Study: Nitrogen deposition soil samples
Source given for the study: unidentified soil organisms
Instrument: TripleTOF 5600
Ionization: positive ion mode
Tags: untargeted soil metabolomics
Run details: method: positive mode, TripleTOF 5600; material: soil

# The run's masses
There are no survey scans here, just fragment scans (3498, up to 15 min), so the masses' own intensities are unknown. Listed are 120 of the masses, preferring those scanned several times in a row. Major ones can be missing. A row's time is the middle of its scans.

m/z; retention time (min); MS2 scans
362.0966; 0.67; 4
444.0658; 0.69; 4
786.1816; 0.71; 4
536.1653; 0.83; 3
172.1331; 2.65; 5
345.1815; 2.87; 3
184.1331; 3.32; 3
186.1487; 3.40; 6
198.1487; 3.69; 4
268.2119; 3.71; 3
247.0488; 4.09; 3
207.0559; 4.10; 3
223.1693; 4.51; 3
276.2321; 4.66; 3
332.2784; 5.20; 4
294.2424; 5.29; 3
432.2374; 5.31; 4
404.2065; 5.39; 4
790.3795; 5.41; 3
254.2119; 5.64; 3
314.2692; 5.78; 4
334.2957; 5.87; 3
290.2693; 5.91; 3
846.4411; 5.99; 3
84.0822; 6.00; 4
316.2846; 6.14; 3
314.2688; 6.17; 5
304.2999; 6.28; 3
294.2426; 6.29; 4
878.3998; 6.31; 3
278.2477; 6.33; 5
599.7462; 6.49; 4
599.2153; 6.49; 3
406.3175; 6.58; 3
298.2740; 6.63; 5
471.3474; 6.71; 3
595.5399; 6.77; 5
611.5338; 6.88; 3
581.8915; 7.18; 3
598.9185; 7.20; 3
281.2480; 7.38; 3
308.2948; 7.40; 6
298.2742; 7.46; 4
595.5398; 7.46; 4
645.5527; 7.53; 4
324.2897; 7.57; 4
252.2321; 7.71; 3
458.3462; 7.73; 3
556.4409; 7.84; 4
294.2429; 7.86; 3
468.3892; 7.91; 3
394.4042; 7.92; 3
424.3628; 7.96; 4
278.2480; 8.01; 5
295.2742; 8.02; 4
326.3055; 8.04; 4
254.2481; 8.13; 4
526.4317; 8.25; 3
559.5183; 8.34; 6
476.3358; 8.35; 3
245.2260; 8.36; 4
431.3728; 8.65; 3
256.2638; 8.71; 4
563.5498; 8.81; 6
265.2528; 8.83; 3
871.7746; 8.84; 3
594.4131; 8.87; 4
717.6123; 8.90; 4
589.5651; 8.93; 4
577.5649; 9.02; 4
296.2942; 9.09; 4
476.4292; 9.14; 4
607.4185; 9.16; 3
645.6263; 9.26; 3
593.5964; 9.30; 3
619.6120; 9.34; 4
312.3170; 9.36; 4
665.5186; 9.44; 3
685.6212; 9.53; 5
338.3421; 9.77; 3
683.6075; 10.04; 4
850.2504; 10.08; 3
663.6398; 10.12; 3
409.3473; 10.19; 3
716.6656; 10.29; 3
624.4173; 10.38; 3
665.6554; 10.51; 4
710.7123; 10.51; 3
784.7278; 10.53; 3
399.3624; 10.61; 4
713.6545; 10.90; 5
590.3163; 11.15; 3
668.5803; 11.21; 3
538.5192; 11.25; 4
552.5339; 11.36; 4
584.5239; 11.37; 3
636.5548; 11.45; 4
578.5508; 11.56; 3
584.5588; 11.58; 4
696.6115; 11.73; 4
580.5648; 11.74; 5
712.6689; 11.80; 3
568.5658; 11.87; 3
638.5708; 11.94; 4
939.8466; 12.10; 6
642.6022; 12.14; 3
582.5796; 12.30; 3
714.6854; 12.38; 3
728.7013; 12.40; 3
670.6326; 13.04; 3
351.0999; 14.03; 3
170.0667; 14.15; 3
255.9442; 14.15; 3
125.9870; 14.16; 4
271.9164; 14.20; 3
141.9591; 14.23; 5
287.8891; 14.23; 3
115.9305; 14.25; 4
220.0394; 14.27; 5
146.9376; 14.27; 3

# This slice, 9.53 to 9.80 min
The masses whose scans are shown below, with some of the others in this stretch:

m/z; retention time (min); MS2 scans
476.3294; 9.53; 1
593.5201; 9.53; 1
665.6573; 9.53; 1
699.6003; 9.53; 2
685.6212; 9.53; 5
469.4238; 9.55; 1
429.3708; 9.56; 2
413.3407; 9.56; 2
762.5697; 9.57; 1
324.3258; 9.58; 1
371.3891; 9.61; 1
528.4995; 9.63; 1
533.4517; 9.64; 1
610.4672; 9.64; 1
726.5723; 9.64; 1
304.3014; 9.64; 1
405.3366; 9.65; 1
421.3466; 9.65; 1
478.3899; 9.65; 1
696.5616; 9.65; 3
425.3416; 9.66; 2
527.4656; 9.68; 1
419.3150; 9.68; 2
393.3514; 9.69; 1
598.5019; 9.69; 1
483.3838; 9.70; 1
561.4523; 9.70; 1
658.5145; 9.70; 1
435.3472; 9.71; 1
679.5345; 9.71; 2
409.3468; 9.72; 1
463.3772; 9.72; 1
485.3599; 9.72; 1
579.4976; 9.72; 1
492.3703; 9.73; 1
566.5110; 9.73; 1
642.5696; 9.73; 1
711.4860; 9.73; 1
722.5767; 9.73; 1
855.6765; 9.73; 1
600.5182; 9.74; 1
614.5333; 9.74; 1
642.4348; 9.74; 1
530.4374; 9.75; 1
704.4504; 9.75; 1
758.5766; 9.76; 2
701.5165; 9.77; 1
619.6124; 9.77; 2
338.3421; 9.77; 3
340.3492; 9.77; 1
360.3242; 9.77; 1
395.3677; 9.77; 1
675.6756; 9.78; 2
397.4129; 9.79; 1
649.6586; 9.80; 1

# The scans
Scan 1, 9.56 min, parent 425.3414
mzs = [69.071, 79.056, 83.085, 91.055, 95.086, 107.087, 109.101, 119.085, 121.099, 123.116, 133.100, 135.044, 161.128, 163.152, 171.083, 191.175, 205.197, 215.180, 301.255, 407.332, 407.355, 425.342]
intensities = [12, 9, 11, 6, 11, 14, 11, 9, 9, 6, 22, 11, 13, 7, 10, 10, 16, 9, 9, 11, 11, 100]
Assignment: The ion is C29H45O2+.
Peaks: 425.342 precursor; 407.332 C29H43O+; 301.255 C21H33O+; 215.180 C16H23+; 205.197 C15H25+; 135.044 C8H7O2+; 133.100 C10H13+; 123.116 C9H15+; 119.085 C9H11+; 109.101 C8H13+; 107.087 C8H11+; 95.086 C7H11+; 91.055 C7H7+; 83.085 C6H11+; 69.071 C5H9+

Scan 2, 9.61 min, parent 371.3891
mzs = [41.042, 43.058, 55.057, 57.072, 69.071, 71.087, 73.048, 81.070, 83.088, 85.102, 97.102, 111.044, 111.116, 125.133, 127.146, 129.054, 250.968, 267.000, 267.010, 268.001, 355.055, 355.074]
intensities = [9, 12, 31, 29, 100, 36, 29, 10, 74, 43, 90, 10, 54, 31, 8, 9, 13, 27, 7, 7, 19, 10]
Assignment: C24H51O2+; most likely C24H50O2 as [M+H]+. No structure assigned. Class: Fatty Acyls.
Structure candidates for C24H50O2 [M+H]+, most likely first: 1,24-Tetracosanediol, OCCCCCCCCCCCCCCCCCCCCCCCCO: 0.09; tetracosane-1,14-diol, CCCCCCCCCCC(O)CCCCCCCCCCCCCO: 0.03; something else: 0.88
Peaks: 125.133 C9H17+; 111.116 C8H15+; 97.102 C7H13+; 85.102 C6H13+; 81.070 C6H9+; 69.071 C5H9+

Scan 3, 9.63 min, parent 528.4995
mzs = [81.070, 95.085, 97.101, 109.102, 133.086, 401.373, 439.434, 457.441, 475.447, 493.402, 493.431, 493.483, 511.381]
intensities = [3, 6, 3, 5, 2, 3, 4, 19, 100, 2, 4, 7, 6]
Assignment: C32H66NO4+; most likely C32H62O4 as [M+NH4]+. No structure assigned. Class: Fatty Acyls.
Peaks: 475.447 C32H59O2+; 457.441 C32H57O+; 109.102 C8H13+; 95.085 C7H11+

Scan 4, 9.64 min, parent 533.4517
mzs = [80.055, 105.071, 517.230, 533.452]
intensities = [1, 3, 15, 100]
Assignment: Comes out with scan 3, and together they fit one molecule, C32H62O4, as [M+NH4]+ there and [M+Na]+ here. That would make the ion C32H62NaO4+.

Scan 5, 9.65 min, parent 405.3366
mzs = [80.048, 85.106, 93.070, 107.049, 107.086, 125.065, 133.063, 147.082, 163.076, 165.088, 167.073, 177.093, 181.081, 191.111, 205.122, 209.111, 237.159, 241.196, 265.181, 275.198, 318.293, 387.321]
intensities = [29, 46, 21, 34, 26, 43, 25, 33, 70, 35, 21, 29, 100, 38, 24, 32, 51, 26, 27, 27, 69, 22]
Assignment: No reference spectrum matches. Formula: undetermined. By mass alone: 107.086 C8H11+, 93.070 C7H9+.

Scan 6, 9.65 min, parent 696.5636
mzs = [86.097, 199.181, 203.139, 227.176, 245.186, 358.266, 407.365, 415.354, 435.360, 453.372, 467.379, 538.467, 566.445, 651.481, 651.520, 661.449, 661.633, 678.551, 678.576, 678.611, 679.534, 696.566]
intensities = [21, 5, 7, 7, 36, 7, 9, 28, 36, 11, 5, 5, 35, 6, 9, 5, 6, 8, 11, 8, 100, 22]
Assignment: Ion formula probably C38H74N5O6+.
Structure candidates for C38H70N4O6 [M+NH4]+, most likely first: CCCCCCCCCCCC1CC(=O)NC(CC(C)C)C(=O)NC(CC(C)C)C(=O)NC(CC(C)C)C(=O)NC(CC(C)C)C(=O)O1 (in silico): 0.11; something else: 0.89
Peaks: 696.566 precursor; 679.534 C38H71N4O6+; 678.551 C38H72N5O5+; 538.467 C30H60N5O3+; 467.379 C22H51N4O6+; 453.372 C26H49N2O4+; 435.360 C26H47N2O3+; 407.365 C25H47N2O2+; 245.186 C12H25N2O3+; 227.176 C12H23N2O2+; 203.139 C9H19N2O3+; 199.181 C11H23N2O+; 86.097 C5H12N+

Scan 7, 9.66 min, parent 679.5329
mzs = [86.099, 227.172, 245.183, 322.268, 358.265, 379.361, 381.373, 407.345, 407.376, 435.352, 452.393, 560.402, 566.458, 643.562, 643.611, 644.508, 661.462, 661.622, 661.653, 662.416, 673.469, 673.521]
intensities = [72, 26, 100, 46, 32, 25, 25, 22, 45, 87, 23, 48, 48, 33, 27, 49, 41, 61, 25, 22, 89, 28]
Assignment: Ion formula probably C38H71N4O6+. This scan alone may not settle the call.

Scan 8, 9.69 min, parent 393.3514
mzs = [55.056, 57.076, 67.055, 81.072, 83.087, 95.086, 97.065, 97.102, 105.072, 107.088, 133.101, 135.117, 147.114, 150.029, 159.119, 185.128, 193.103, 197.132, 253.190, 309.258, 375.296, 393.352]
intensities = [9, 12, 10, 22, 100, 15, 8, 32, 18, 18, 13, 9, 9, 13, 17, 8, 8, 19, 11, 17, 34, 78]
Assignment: The ion is C29H45+.
Structure candidates for C29H48O2 [M+H-2H2O]+, most likely first: CC=C(CCC(C)C1CCC2C3C(O)C=C4CC(O)CCC4(C)C3CCC12C)C(C)C: 0.14; something else: 0.86
Peaks: 393.352 precursor; 309.258 C23H33+; 197.132 C15H17+; 135.117 C10H15+; 133.101 C10H13+; 97.102 C7H13+; 95.086 C7H11+; 83.087 C6H11+; 67.055 C5H7+

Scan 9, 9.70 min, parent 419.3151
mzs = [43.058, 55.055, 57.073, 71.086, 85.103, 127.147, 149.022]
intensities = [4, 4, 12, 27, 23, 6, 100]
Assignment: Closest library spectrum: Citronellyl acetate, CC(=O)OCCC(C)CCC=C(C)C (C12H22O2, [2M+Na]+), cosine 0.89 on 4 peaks; too weak to name it. Formula candidates: C26H43O4+, score 0.63. If right, neutral C26H42O4, [M+H]+. Under C26H43O4+: peaks explained: 149.022 C8H5O3+, 127.147 C9H19+, 71.086 C5H11+.

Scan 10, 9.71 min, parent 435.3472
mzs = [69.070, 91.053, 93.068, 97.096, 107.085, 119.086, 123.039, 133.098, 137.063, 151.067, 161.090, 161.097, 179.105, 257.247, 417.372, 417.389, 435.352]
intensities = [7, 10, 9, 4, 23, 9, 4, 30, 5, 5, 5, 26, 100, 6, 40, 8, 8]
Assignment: C27H47O4+; most likely C27H46O4 as [M+H]+. No structure assigned.
Structure candidates for C27H46O4 [M+H]+, most likely first: 3-O-palmitoylloliolide, CCCCCCCCCCCCCCCC(=O)OC1CC(C)(C)C2=CC(=O)OC2(C)C1: 0.35; something else: 0.65
Peaks: 257.247 C16H33O2+; 179.105 C11H15O2+; 161.097 C11H13O+; 119.086 C9H11+; 107.085 C8H11+; 91.053 C7H7+; 69.070 C5H9+

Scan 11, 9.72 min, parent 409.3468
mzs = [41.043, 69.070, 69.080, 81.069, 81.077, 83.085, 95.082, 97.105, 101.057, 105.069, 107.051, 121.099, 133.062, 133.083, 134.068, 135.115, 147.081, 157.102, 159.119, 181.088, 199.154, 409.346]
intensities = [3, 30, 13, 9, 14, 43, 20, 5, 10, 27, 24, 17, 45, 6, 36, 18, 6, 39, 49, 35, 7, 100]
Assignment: Ion formula probably C29H45O+. Possibly formed in the source.

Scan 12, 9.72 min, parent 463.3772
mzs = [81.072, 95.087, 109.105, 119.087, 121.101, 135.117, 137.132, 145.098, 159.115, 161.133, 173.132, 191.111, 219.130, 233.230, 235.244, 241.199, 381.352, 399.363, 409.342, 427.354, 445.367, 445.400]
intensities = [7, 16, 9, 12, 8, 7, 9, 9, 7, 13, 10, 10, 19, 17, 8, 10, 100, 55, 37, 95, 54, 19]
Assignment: The ion is C29H51O4+.
Peaks: 445.367 C29H49O3+; 427.354 C29H47O2+; 399.363 C28H47O+; 381.352 C28H45+; 235.244 C17H31+; 173.132 C13H17+; 161.133 C12H17+; 137.132 C10H17+; 135.117 C10H15+; 121.101 C9H13+; 119.087 C9H11+; 95.087 C7H11+

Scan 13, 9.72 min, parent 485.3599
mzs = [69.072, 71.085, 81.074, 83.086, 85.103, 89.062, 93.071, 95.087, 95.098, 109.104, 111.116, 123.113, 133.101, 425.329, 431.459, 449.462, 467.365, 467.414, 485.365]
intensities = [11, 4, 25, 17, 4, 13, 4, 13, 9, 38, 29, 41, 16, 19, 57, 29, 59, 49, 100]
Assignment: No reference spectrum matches. Formula: undetermined. By mass alone: 133.101 C10H13+, 111.116 C8H15+, 93.071 C7H9+, 83.086 C6H11+, 71.085 C5H11+.

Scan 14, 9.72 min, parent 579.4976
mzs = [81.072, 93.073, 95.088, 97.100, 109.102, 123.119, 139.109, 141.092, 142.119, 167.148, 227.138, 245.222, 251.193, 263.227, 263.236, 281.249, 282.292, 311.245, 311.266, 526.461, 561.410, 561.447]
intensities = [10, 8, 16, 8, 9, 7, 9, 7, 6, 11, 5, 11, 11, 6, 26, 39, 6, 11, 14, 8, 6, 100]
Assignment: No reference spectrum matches. Formula: undetermined. By mass alone: 141.092 C8H13O2+, 109.102 C8H13+, 97.100 C7H13+.

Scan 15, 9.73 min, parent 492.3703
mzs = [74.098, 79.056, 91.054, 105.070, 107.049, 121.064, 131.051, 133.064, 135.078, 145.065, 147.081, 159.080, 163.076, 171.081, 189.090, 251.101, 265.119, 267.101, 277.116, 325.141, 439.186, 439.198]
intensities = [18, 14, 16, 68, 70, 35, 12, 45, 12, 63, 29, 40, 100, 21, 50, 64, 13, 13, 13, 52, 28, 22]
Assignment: Ion formula probably C29H50NO5+. This scan alone may not settle the call.
Peaks: 189.090 C12H13O2+; 171.081 C12H11O+; 163.076 C10H11O2+; 159.080 C11H11O+; 147.081 C10H11O+; 145.065 C10H9O+; 133.064 C9H9O+; 121.064 C8H9O+; 107.049 C7H7O+; 105.070 C8H9+; 91.054 C7H7+; 79.056 C6H7+

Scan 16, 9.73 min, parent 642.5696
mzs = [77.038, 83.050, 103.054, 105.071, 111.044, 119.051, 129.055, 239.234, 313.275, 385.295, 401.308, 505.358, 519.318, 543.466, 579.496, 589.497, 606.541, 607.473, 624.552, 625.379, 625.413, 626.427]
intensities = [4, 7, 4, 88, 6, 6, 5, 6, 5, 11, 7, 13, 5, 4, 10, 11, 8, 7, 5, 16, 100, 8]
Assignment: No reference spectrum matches. Formula: undetermined. By mass alone: 105.071 C8H9+, 83.050 C5H7O+.

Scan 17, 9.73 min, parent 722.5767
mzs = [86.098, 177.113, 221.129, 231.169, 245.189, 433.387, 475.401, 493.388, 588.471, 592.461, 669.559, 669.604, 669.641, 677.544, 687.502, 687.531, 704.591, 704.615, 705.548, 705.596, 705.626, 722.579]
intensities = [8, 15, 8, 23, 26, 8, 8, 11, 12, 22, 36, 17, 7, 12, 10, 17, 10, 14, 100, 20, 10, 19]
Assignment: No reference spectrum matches. Formula: undetermined. Precursor loses NH3 to 705.548. By mass alone: 86.098 C5H12N+.

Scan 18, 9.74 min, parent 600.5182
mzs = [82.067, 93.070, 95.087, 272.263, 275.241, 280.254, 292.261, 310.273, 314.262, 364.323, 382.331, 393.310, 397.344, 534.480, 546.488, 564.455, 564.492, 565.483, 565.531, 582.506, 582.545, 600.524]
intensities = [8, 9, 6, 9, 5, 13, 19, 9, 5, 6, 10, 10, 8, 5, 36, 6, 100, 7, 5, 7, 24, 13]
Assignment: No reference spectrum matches. Formula: undetermined. Precursor loses 3 H2O to 546.488. By mass alone: 93.070 C7H9+.

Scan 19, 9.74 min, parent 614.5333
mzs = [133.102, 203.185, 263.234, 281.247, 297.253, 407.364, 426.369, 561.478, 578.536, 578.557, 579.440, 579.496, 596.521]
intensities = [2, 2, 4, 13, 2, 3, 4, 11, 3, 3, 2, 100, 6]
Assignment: Ion formula probably C36H72NO6+.
Peaks: 596.521 C36H70NO5+; 579.496 C36H67O5+; 281.247 C18H33O2+

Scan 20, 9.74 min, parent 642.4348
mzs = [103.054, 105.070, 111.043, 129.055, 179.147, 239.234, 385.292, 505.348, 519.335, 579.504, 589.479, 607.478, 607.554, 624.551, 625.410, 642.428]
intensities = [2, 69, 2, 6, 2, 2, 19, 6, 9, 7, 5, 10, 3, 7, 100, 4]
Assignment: Ion formula probably C38H60NO7+.
Structure candidates for C38H56O7 [M+NH4]+, most likely first: CCCCCCCCCCCCCCCC(=O)OCC(O)C1OC(c2ccc(C)cc2)OC2COC(c3ccc(C)cc3)OC21 (in silico): 0.10; something else: 0.90
Peaks: 625.410 C38H57O7+; 519.335 C30H47O7+; 505.348 C30H49O6+; 385.292 C22H41O5+; 129.055 C6H9O3+; 105.070 C8H9+

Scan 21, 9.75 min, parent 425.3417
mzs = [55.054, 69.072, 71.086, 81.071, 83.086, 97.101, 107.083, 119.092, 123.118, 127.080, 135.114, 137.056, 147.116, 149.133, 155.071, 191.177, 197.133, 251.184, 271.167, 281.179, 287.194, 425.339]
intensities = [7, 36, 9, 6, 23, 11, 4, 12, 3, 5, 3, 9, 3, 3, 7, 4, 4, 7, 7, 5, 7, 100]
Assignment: The ion is C29H45O2+. This scan alone may not settle the call.

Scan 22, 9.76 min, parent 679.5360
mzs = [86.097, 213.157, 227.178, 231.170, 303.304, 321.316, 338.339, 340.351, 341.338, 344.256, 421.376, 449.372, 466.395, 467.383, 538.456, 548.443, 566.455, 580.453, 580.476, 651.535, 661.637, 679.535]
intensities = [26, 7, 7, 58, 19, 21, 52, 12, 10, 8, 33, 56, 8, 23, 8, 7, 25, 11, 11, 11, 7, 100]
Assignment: C38H71N4O6+; most likely C38H70N4O6 as [M+H]+. No structure assigned.
Peaks: 679.535 precursor; 580.453 C34H62NO6+; 538.456 C31H60N3O4+; 338.339 C22H44NO+; 321.316 C22H41O+; 303.304 C22H39+; 231.170 C11H23N2O3+; 227.178 C17H23+; 86.097 C5H12N+

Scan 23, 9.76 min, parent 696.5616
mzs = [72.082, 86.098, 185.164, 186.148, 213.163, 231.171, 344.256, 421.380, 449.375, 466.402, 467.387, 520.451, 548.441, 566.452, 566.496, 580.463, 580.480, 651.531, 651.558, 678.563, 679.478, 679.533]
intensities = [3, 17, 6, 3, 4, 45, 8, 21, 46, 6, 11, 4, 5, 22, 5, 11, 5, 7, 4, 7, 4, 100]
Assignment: Elutes with scan 22, and together they fit one molecule, C38H70N4O6, as [M+H]+ there and [M+NH4]+ here. The ion is then C38H74N5O6+.
Peaks: 679.533 C38H71N4O6+; 566.496 C32H64N5O3+; 467.387 C27H51N2O4+; 466.402 C27H52N3O3+; 449.375 C27H49N2O3+; 421.380 C26H49N2O2+; 231.171 C11H23N2O3+; 185.164 C10H21N2O+

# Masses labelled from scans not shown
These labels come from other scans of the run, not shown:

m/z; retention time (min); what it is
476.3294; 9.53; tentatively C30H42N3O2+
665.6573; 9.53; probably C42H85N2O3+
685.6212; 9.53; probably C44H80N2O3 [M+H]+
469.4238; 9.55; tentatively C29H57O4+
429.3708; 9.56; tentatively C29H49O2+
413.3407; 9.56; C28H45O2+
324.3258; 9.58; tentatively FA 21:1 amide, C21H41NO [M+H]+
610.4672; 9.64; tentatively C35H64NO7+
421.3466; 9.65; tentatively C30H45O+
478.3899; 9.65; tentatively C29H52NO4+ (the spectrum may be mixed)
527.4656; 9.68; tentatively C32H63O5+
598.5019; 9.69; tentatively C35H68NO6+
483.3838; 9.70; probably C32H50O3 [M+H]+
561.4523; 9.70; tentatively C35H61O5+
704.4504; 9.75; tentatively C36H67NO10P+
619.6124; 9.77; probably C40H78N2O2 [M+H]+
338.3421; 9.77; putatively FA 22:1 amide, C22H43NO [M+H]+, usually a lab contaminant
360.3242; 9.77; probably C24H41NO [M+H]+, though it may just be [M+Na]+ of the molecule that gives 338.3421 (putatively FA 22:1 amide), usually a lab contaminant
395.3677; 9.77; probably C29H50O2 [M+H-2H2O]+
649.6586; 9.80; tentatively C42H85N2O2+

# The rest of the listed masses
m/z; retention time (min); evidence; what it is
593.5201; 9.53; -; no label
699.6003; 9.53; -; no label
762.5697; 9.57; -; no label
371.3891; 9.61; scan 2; probably C24H50O2 [M+H]+
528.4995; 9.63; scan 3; probably C32H62O4 [M+NH4]+
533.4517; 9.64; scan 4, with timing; probably [M+Na]+ of the molecule that gives 528.4995 (C32H62O4)
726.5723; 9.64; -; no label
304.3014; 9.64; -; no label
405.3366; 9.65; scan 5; no label
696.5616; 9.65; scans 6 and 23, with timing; probably [M+NH4]+ of the molecule that gives 679.5345 (C38H70N4O6)
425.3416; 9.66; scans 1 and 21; C29H45O2+
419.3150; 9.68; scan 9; no label
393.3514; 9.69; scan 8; C29H45+
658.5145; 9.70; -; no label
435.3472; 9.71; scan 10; probably C27H46O4 [M+H]+
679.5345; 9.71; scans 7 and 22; probably C38H70N4O6 [M+H]+
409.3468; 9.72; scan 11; tentatively C29H45O+
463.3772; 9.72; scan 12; C29H51O4+
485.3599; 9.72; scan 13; no label
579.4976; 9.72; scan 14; no label
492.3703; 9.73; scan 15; tentatively C29H50NO5+
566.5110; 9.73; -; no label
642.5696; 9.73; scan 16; no label
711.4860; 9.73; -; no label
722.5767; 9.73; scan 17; no label
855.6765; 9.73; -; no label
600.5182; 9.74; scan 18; no label
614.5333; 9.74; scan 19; tentatively C36H72NO6+
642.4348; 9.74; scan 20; tentatively C38H60NO7+
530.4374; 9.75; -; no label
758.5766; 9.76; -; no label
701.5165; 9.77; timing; probably [M+Na]+ of the molecule that gives 679.5345 (C38H70N4O6)
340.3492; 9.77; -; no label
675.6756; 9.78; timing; probably [2M+H]+ of the molecule that gives 338.3421 (putatively FA 22:1 amide), usually a lab contaminant
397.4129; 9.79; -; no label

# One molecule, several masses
- At 9.63 min, 2 masses probably come from one molecule, C32H62O4: 528.4995 [M+NH4]+ and 533.4517 [M+Na]+.
- At 9.71 min, 3 masses probably come from one molecule, C38H70N4O6: 679.5345 [M+H]+, 701.5165 [M+Na]+ and 696.5616 [M+NH4]+.
- At 9.77 min, 2 masses probably come from one molecule, putatively FA 22:1 amide (C22H43NO), usually a lab contaminant: 338.3421 [M+H]+ and 675.6756 [2M+H]+.